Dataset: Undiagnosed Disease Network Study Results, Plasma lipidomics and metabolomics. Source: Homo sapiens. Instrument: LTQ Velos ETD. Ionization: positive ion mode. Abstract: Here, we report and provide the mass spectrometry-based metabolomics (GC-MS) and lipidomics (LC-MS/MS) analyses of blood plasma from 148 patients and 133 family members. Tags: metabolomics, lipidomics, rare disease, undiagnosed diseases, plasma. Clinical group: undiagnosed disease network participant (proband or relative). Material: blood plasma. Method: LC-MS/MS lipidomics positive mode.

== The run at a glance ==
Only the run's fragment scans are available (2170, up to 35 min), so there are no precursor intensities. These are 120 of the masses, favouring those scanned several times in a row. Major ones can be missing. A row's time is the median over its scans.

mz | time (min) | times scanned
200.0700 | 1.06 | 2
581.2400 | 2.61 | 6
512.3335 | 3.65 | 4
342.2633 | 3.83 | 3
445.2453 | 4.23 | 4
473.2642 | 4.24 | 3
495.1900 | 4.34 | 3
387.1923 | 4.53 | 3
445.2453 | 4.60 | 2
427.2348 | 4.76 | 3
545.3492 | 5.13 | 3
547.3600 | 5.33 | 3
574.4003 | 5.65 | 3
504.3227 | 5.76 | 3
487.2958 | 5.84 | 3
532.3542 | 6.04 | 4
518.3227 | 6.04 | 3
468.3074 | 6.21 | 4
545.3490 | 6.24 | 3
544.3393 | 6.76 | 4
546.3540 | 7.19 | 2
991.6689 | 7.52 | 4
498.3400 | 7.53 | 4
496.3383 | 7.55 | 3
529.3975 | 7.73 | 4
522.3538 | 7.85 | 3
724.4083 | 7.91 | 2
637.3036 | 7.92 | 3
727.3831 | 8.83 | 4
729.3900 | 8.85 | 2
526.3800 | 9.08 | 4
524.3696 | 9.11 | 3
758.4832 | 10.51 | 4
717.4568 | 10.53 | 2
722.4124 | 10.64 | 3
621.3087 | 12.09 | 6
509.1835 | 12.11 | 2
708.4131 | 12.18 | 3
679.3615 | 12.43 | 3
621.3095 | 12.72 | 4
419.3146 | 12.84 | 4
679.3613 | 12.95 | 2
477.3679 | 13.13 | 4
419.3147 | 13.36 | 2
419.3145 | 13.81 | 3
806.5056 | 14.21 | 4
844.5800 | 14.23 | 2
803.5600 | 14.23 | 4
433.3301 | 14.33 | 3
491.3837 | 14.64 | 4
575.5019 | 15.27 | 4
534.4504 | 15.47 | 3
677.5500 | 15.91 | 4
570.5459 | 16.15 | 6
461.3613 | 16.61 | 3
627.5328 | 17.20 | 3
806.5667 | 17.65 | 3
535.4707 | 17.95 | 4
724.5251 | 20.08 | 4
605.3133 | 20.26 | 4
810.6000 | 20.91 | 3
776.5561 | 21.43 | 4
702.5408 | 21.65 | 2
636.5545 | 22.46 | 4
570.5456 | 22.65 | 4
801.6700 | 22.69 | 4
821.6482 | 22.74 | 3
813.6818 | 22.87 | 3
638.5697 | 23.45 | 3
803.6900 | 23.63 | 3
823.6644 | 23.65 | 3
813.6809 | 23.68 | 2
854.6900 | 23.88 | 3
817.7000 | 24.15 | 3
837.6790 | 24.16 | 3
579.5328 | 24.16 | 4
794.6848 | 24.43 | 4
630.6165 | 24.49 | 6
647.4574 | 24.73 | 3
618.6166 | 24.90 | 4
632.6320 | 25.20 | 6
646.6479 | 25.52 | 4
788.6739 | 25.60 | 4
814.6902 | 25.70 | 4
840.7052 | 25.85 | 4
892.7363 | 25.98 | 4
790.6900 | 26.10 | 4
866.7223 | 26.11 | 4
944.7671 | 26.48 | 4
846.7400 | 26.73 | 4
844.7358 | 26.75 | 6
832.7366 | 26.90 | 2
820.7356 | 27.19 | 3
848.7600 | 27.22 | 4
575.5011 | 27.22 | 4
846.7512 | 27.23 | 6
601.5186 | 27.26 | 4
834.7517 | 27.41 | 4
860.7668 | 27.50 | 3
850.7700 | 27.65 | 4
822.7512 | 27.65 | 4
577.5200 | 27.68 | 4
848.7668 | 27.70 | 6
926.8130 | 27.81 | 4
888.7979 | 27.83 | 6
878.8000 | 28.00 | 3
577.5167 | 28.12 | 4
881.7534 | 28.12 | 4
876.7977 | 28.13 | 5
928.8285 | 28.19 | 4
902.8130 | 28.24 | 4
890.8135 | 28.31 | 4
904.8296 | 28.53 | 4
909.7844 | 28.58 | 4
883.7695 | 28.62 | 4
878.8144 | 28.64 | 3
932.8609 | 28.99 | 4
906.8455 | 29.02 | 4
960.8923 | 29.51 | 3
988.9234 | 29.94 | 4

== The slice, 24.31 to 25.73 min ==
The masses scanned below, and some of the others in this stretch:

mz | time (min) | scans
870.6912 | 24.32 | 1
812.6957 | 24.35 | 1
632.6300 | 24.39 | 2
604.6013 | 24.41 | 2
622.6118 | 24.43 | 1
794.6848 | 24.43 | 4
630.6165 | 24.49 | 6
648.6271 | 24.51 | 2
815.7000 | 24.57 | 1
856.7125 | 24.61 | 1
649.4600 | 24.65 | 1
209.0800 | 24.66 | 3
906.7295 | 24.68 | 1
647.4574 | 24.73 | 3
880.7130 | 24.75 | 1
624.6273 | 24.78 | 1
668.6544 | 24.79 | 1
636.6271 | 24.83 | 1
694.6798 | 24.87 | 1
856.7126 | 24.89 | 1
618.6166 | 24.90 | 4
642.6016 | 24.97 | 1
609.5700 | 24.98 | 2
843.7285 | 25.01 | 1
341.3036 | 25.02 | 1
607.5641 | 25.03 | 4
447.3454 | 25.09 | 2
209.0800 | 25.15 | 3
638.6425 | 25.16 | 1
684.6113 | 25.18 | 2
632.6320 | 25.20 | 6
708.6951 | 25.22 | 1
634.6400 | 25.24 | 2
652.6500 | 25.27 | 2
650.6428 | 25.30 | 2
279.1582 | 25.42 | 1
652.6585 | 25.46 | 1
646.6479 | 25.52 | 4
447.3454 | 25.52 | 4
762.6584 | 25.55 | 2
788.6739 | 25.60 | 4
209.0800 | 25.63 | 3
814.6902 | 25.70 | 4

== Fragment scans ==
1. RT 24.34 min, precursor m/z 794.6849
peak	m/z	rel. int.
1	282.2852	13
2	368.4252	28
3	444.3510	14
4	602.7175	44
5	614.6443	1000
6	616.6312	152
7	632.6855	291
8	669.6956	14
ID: Composition C48H92NO7+; not identified further. This scan alone may not settle the call.

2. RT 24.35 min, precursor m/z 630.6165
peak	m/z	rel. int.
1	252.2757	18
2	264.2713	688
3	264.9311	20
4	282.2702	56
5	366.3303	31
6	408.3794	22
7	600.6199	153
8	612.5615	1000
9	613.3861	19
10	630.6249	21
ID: Ion formula probably C42H80NO2+. Some main peaks are unassigned, so the spectrum may be mixed.

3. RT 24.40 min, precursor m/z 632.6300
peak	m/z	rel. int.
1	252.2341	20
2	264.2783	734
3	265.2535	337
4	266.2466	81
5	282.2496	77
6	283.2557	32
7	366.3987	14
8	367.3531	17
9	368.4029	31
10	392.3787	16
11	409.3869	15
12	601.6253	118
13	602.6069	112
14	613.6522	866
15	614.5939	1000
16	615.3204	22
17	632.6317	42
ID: Likely inorganic or metal-containing ion. Confidence 0.80.

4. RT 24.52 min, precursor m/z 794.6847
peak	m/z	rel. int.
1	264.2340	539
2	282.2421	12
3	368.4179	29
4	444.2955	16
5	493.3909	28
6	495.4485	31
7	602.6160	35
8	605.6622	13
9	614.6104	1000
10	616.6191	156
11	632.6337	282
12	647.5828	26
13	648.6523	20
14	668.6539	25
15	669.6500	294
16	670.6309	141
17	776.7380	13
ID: Composition C48H92NO7+; not identified further.

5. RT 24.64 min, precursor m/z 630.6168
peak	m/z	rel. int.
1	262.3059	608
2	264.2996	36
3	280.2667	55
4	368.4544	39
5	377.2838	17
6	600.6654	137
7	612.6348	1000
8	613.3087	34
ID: Composition C42H80NO2+; not identified further. This scan alone may not settle the call. Some main peaks are unassigned, so the spectrum may be mixed.

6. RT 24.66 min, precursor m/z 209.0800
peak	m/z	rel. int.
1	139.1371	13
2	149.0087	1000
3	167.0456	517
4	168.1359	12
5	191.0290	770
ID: Ion formula probably C11H13O4+. This scan alone may not settle the call. Some main peaks are unassigned, so the spectrum may be mixed.

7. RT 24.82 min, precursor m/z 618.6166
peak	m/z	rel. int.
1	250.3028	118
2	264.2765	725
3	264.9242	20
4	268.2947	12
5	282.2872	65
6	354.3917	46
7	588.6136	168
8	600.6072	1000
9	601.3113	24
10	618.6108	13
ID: Likely inorganic or metal-containing ion. Confidence 0.80.

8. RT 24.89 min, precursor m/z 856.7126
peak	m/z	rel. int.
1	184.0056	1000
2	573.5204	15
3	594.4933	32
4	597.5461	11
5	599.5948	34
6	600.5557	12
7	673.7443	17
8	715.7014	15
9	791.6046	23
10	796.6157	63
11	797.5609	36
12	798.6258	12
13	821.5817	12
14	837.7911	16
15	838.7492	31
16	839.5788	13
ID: Ion formula probably C50H99NO7P+. This scan alone may not settle the call.

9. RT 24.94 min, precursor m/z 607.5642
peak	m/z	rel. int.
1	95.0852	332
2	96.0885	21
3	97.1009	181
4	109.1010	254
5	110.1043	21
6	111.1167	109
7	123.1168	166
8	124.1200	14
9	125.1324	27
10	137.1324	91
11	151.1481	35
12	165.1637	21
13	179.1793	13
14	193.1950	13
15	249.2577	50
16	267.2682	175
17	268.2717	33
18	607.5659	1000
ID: Composition C39H75O4+; not identified further. Confidence 1.00. Likely class: Glycerolipids.
Peak assignments:
607.5659: C39H75O4+ precursor
267.2682: C18H35O+
249.2577: C18H33+
179.1793: C13H23+
165.1637: C12H21+
151.1481: C11H19+
137.1324: C10H17+
125.1324: C9H17+
123.1168: C9H15+
111.1167: C8H15+
109.1010: C8H13+
97.1009: C7H13+
95.0852: C7H11+

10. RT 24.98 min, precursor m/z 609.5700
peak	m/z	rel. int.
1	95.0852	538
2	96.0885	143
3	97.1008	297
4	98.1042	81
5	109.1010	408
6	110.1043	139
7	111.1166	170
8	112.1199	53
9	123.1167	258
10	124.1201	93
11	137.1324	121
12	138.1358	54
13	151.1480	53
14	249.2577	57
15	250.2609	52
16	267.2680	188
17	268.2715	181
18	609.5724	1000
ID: Tentative formulas, best first: C41H73N2O+, score 0.34. By mass alone: 151.1480 C11H19+, 137.1324 C10H17+, 123.1167 C9H15+, 111.1166 C8H15+, 109.1010 C8H13+, 97.1008 C7H13+, 95.0852 C7H11+.

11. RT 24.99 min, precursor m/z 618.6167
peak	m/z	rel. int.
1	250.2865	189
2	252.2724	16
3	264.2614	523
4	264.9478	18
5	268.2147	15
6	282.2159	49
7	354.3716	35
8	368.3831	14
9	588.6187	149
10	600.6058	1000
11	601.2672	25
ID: Ion formula probably C41H80NO2+. Confidence 0.87.
Peak assignments:
600.6058: C41H78NO+ (loss of H2O)

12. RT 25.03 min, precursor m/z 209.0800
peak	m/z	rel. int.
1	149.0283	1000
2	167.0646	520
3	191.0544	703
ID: Ion formula probably C11H13O4+. Some main peaks are unassigned, so the spectrum may be mixed.

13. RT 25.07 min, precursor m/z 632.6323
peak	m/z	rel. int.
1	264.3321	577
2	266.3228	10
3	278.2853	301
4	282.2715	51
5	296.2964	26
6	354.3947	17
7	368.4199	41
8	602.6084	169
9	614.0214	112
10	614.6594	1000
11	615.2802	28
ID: Ion formula probably C42H82NO2+. Some main peaks are unassigned, so the spectrum may be mixed.

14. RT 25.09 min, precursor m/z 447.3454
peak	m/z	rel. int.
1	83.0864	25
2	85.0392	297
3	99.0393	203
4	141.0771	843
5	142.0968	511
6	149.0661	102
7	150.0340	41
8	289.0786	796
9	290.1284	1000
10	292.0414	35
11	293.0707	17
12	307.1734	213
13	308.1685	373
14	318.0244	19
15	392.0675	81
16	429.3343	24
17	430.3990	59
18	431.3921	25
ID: Ion formula probably C28H47O4+. Some main peaks are unassigned, so the spectrum may be mixed.

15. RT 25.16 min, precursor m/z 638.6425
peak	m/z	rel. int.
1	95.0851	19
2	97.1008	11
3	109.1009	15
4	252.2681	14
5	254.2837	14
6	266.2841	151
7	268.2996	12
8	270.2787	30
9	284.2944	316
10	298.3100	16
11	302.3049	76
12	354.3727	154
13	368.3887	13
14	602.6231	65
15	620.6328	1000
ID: Probably Cer 41:0;O2, C41H83NO3, as [M+H]+. Confidence 0.82.
Peak assignments:
620.6328: C41H82NO2+ (loss of H2O)
602.6231: C41H80NO+ (loss of 2 H2O)
354.3727: C23H48NO+
302.3049: C18H40NO2+
284.2944: C18H38NO+
266.2841: C18H36N+

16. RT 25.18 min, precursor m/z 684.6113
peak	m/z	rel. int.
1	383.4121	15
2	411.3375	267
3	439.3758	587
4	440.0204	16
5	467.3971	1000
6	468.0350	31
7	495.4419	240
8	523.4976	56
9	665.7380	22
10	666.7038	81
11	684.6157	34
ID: Ion formula probably C41H82NO6+. Confidence 0.88. Likely class: Glycerolipids. This scan alone may not settle the call.
Peak assignments:
684.6157: C41H82NO6+ precursor
495.4419: C31H59O4+
439.3758: C27H51O4+

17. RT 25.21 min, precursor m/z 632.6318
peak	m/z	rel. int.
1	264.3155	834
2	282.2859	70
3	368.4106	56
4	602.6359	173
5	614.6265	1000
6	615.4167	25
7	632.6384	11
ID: Ion formula probably C42H82NO2+. This scan alone may not settle the call.

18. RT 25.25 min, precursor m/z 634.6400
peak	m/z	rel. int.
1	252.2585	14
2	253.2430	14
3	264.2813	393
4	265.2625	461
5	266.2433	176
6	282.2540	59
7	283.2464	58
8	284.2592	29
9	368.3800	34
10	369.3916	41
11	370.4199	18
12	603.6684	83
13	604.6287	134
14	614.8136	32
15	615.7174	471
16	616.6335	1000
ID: Ion formula probably C42H82NO2+. The selected precursor is its M+2 isotope peak.

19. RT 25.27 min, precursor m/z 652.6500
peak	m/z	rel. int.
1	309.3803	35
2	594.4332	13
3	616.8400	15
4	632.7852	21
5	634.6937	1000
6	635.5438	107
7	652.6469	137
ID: Ion formula probably C42H84NO3+. The selected precursor is its M+2 isotope peak.

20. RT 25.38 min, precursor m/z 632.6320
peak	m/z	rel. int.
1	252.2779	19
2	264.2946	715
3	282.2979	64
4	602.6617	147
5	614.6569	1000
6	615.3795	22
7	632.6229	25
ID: Ion formula probably C42H82NO2+. This scan alone may not settle the call. Some main peaks are unassigned, so the spectrum may be mixed.

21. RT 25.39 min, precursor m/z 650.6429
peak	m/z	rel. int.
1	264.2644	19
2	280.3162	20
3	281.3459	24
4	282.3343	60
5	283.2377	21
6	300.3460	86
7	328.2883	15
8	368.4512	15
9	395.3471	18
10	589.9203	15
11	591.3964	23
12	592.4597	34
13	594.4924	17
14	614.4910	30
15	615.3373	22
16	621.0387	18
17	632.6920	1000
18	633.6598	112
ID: Composition C42H84NO3+; not identified further. This scan alone may not settle the call. Some main peaks are unassigned, so the spectrum may be mixed.

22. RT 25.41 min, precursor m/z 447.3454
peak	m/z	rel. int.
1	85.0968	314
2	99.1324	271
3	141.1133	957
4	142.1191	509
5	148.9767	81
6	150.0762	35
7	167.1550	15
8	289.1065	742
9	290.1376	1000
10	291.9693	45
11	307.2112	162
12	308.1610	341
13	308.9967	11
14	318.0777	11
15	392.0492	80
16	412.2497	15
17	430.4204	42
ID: Ion formula probably C28H47O4+. This scan alone may not settle the call. Some main peaks are unassigned, so the spectrum may be mixed.

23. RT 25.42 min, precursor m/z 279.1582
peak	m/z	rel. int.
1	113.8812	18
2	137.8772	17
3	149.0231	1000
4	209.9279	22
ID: Ion C16H23O4+, likely [M+H]+ of C16H22O4; structure open. Confidence 0.77.
Peak assignments:
149.0231: C8H5O3+
Chance of each structure for C16H22O4 [M+H]+:
Dibutyl phthalate, CCCCOC(=O)c1ccccc1C(=O)OCCCC (0.27)
Diisobutyl phthalate, CC(C)COC(=O)c1ccccc1C(=O)OCC(C)C (0.07)
Octyl hydrogen phthalate, CCCCCCCCOC(=O)c1ccccc1C(=O)O (0.07)
something else (0.59)

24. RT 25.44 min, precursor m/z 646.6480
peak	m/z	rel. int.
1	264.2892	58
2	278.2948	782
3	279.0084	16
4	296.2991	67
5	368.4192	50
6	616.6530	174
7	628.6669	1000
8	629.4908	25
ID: Composition C43H84NO2+; not identified further. This scan alone may not settle the call. Some main peaks are unassigned, so the spectrum may be mixed.

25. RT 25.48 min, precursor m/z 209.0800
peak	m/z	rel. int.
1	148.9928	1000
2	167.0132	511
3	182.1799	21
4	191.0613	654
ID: Ion formula probably C11H13O4+. Some main peaks are unassigned, so the spectrum may be mixed.

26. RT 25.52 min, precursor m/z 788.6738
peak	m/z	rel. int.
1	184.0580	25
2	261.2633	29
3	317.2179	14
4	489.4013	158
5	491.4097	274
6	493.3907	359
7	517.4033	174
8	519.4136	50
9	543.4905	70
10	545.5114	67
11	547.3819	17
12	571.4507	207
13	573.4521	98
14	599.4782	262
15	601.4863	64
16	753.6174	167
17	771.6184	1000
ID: Ion formula probably C49H90NO6+. Some main peaks are unassigned, so the spectrum may be mixed.

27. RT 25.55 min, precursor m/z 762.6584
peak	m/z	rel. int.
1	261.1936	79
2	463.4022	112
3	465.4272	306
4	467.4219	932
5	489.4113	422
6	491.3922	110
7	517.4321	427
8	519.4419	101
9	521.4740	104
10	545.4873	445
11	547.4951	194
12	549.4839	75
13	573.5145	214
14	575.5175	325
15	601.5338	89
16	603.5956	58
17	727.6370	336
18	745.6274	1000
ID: Ion formula probably C47H88NO6+.

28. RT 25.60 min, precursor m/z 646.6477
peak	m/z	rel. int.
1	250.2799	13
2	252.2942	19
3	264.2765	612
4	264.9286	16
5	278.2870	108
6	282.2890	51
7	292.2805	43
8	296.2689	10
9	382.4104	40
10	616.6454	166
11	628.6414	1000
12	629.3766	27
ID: Composition C43H84NO2+; not identified further. This scan alone may not settle the call.

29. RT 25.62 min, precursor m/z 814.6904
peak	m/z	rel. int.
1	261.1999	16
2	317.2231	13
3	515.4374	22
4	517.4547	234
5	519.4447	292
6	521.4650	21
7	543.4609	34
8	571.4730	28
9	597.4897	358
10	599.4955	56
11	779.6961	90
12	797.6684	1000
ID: Ion formula probably C51H92NO6+. This scan alone may not settle the call.

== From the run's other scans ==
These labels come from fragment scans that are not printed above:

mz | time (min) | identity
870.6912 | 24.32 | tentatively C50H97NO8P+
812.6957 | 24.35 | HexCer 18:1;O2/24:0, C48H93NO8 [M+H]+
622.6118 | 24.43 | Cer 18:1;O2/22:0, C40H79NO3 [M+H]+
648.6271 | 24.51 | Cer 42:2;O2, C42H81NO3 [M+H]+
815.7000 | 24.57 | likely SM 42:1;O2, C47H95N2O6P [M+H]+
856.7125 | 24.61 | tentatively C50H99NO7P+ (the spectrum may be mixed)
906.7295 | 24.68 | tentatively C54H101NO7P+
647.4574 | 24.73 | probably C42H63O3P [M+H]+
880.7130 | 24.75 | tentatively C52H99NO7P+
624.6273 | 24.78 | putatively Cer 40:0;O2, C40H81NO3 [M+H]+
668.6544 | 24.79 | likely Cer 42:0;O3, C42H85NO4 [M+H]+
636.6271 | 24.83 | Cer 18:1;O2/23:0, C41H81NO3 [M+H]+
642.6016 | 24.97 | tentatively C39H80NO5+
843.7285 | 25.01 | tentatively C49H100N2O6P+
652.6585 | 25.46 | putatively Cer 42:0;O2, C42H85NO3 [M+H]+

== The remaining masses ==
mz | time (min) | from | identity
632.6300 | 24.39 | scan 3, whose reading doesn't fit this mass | unassigned
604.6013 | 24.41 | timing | probably [M+H-H2O]+ of the molecule that gives 622.6118 (Cer 18:1;O2/22:0)
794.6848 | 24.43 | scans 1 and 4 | probably C48H92NO7+
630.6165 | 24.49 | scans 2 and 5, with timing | probably [M+H-H2O]+ of the molecule that gives 648.6271 (Cer 42:2;O2)
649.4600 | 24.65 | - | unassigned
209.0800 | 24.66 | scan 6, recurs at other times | tentatively C11H13O4+ (the spectrum may be mixed) (perhaps background, or a peak's tail)
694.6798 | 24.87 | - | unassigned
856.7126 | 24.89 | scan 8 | tentatively C50H99NO7P+
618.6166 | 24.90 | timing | probably [M+H-H2O]+ of the molecule that gives 636.6271 (Cer 18:1;O2/23:0)
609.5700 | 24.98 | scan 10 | unassigned
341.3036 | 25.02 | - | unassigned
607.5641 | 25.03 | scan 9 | C39H75O4+
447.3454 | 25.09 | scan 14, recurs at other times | tentatively C28H47O4+ (the spectrum may be mixed) (perhaps background, or a peak's tail)
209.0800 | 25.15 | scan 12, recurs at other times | tentatively C11H13O4+ (the spectrum may be mixed) (perhaps background, or a peak's tail)
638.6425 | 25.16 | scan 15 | likely Cer 41:0;O2, C41H83NO3 [M+H]+
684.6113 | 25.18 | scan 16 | tentatively C41H82NO6+
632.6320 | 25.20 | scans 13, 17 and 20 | tentatively C42H82NO2+ (the spectrum may be mixed)
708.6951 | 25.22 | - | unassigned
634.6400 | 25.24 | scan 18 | perhaps an isotope peak of C42H82NO2+
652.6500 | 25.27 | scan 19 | perhaps an isotope peak of C42H84NO3+
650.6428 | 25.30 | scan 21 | probably C42H84NO3+ (the spectrum may be mixed)
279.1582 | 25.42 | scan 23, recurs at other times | probably C16H22O4 [M+H]+ (perhaps background, or a peak's tail)
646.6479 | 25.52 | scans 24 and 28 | probably C43H84NO2+ (the spectrum may be mixed)
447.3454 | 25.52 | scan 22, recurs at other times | tentatively C28H47O4+ (the spectrum may be mixed) (perhaps background, or a peak's tail)
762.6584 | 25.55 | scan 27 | tentatively C47H88NO6+
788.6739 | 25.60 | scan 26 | tentatively C49H90NO6+ (the spectrum may be mixed)
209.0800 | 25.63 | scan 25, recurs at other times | tentatively C11H13O4+ (the spectrum may be mixed) (perhaps background, or a peak's tail)
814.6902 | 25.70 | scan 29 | tentatively C51H92NO6+

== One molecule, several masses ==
- At 24.43 min, 2 masses probably come from one molecule, Cer 18:1;O2/22:0 (C40H79NO3): 622.6118 [M+H]+ and 604.6013 [M+H-H2O]+.
- At 24.51 min, 2 masses probably come from one molecule, Cer 42:2;O2 (C42H81NO3): 648.6271 [M+H]+ and 630.6165 [M+H-H2O]+.
- At 24.83 min, 2 masses probably come from one molecule, Cer 18:1;O2/23:0 (C41H81NO3): 636.6271 [M+H]+ and 618.6166 [M+H-H2O]+.